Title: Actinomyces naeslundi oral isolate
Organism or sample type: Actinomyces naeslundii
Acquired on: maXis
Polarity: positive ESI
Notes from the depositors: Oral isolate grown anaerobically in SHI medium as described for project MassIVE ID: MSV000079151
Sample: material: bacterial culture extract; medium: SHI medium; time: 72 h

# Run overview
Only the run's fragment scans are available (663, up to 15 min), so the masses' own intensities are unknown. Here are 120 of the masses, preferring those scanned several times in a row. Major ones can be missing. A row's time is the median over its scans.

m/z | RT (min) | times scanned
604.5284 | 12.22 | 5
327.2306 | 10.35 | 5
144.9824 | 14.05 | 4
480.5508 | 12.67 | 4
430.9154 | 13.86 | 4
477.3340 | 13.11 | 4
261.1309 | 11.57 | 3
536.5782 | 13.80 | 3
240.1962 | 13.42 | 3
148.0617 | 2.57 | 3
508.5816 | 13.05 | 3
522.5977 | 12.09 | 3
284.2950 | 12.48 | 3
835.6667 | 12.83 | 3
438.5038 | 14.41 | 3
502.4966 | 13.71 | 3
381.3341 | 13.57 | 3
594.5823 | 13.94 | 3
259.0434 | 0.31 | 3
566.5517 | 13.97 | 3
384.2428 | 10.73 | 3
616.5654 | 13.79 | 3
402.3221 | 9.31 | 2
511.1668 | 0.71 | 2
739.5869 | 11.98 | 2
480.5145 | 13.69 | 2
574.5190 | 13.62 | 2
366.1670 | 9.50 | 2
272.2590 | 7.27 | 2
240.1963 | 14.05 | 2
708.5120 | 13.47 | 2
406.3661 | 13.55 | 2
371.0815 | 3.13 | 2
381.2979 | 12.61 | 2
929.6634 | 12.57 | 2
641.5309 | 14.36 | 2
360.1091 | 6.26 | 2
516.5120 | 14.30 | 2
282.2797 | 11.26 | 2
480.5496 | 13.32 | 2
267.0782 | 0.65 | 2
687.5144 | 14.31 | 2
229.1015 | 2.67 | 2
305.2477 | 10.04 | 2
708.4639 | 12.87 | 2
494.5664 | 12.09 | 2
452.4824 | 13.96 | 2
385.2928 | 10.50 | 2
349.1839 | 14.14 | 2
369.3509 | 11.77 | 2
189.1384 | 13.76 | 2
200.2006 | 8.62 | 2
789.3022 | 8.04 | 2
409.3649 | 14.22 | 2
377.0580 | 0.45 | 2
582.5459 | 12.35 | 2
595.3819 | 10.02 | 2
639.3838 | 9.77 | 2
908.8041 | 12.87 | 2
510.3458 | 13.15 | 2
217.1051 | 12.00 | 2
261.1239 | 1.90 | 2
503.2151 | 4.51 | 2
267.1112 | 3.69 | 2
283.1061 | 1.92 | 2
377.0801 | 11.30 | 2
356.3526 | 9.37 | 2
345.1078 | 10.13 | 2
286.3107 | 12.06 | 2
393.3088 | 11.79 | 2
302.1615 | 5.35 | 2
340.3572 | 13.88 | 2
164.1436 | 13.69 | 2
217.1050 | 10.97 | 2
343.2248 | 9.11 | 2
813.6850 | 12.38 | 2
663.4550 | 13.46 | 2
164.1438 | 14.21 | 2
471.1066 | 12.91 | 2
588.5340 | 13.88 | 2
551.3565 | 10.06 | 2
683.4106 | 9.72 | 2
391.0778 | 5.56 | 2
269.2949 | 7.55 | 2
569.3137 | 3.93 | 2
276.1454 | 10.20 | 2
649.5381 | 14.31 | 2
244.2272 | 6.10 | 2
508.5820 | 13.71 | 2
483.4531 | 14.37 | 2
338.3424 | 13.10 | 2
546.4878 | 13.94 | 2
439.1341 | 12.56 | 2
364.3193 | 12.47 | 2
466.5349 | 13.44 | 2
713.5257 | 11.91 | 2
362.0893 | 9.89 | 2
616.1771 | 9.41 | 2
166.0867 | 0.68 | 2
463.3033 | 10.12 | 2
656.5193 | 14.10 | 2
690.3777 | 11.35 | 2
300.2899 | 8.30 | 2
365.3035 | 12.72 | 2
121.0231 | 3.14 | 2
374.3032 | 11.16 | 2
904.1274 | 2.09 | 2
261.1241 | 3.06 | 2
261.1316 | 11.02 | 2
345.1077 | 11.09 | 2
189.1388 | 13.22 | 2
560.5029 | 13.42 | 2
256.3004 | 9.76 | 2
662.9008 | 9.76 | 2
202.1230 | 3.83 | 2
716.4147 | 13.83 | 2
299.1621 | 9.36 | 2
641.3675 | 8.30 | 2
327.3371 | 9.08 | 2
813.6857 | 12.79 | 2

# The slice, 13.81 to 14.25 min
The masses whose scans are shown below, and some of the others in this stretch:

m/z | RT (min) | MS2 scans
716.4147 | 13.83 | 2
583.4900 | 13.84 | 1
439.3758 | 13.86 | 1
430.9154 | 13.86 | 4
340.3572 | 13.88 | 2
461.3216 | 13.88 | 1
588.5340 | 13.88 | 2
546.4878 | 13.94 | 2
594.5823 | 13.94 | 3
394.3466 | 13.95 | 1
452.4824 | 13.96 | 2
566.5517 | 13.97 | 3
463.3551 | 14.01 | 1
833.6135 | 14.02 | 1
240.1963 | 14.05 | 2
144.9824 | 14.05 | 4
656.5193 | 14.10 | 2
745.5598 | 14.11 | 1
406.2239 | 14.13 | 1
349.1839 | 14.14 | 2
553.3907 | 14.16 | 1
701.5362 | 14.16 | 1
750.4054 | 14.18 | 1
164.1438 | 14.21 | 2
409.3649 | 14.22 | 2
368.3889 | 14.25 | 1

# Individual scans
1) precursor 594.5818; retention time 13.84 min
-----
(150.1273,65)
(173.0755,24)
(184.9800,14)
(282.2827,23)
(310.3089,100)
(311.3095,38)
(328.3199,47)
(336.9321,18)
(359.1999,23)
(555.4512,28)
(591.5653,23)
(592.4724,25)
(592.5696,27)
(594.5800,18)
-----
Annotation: Best ion formula, uncertain: C38H76NO3+. Much of the strong signal is not assigned to this ion.

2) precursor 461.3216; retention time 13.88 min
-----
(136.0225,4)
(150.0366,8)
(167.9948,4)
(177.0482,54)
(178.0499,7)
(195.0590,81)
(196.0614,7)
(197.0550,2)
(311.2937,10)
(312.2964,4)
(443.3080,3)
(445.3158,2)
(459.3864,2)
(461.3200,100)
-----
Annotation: C27H45N2O2S+; most likely C27H44N2O2S as [M+H]+. No structure assigned.

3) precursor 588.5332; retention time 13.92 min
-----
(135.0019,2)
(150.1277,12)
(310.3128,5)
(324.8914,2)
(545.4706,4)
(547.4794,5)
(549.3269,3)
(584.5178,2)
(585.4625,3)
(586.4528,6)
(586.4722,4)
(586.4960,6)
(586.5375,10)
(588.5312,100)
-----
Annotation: Best ion formula, uncertain: C36H71NNaO3+. Another ion of the same compound would help confirm this.

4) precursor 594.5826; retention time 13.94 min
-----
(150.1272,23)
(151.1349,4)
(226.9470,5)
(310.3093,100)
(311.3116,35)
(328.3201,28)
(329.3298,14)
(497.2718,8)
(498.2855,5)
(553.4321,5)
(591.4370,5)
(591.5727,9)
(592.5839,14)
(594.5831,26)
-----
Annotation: Best ion formula, uncertain: C38H76NO3+.
Assigned peaks:
m/z 594.5831 C38H76NO3+ (precursor)
m/z 328.3201 C20H42NO2+
m/z 310.3093 C20H40NO+
m/z 150.1272 C10H16N+
Candidates for C38H75NO3 [M+H]+, with the chance of each:
2-(octadecanoylamino)ethyl octadecanoate, CCCCCCCCCCCCCCCCCC(=O)NCCOC(=O)CCCCCCCCCCCCCCCCC (15%)
none of these (85%)

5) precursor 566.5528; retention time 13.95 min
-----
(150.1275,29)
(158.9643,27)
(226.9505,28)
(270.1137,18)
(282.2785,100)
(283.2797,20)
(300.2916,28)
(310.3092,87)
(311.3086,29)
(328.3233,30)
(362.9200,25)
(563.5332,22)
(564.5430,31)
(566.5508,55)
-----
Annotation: Best ion formula, uncertain: C36H72NO3+.

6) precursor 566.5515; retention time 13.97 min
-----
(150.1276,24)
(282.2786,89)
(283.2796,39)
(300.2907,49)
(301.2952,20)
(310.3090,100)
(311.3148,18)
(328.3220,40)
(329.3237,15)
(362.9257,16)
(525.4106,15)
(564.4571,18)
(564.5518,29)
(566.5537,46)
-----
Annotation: Best ion formula, uncertain: C36H72NO3+.

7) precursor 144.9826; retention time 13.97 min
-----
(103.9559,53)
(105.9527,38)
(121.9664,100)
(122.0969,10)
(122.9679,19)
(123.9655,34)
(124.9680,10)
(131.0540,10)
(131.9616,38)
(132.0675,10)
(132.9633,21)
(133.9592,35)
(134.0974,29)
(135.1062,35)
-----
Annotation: Likely inorganic or metal-containing ion.

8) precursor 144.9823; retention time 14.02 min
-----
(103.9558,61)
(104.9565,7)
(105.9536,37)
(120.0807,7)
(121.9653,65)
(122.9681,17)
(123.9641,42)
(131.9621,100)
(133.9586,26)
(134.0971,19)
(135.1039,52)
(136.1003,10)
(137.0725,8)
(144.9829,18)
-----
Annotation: Likely inorganic or metal-containing ion.

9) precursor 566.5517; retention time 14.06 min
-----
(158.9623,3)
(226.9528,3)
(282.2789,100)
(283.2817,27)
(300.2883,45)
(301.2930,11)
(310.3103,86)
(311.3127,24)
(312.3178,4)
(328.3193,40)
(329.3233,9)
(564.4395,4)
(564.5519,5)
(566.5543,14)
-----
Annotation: C36H72NO3+; most likely C36H71NO3 as [M+H]+. No structure assigned.
Assigned peaks:
m/z 566.5543 C36H72NO3+ (precursor)
m/z 328.3193 C20H42NO2+
m/z 310.3103 C20H40NO+
m/z 300.2883 C18H38NO2+
m/z 282.2789 C18H36NO+
Candidates for C36H71NO3 [M+H]+, with the chance of each:
N-hexadecanoyl-N-(2-hydroxyethyl)octadecanamide, CCCCCCCCCCCCCCCCCC(=O)N(CCO)C(=O)CCCCCCCCCCCCCCC (6%)
CCCCCCCCCCCCCCCCCC(=O)NCCOC(=O)CCCCCCCCCCCCCCC (in silico) (3%)
CCCCCCCCCCCCCCCCCC(=O)OCCNC(=O)CCCCCCCCCCCCCCC (in silico) (3%)
none of these (88%)

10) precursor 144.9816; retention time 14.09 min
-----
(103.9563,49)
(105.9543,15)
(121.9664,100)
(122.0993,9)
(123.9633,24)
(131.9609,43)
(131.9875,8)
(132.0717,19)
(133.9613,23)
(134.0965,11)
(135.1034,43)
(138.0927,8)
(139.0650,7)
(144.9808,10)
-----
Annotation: Likely inorganic or metal-containing ion.

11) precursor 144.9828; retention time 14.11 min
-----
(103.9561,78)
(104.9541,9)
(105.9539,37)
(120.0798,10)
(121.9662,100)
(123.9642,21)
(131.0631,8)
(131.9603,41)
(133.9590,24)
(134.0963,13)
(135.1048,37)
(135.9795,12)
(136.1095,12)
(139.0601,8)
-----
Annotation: Likely inorganic or metal-containing ion.

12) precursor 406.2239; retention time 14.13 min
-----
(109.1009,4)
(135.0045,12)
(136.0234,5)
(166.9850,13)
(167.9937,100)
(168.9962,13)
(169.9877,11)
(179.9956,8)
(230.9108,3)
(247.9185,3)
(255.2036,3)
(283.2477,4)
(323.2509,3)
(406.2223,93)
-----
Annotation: Best ion formula, uncertain: C23H36NOS2+.
Assigned peaks:
m/z 406.2223 C23H36NOS2+ (precursor)
m/z 167.9937 C7H6NS2+
m/z 166.9850 C7H5NS2+•
m/z 136.0234 C4H10NS2+
m/z 109.1009 C8H13+
Candidates for C23H35NOS2 [M+H]+, with the chance of each:
CCCCCCCCCCCCCCCC(=O)Sc1nc2ccccc2s1 (in silico) (15%)
none of these (85%)

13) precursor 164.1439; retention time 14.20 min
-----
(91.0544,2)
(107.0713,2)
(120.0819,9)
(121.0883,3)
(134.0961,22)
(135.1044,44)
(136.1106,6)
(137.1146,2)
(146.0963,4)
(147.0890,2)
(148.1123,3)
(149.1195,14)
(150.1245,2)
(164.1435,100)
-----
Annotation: C11H18N+; most likely C11H17N as [M+H]+. No structure assigned. Likely class: Pyridines and derivatives.
Assigned peaks:
m/z 164.1435 C11H18N+ (precursor)
m/z 149.1195 C10H15N+•
m/z 148.1123 C10H14N+
m/z 135.1044 C9H13N+•
m/z 134.0961 C9H12N+
m/z 91.0544 C7H7+

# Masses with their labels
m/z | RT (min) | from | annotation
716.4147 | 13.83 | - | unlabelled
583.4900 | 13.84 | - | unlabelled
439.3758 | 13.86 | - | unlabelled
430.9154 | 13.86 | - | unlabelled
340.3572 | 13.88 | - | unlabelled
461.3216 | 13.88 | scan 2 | probably C27H44N2O2S [M+H]+
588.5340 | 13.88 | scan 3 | tentatively C36H71NNaO3+
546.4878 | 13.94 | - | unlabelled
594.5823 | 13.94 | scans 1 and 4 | tentatively C38H76NO3+ (the spectrum may be mixed)
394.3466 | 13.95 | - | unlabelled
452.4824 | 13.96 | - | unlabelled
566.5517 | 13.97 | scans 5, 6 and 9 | probably C36H71NO3 [M+H]+
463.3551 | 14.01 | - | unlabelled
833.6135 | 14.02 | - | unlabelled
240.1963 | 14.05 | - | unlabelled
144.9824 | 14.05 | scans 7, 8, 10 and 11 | probably an inorganic or metal-containing ion
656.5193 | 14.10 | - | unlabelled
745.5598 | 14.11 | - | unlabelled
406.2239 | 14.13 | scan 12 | tentatively C23H36NOS2+
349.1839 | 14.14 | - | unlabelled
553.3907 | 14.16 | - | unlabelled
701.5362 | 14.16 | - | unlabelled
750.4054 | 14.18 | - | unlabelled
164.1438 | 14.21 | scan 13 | probably C11H17N [M+H]+
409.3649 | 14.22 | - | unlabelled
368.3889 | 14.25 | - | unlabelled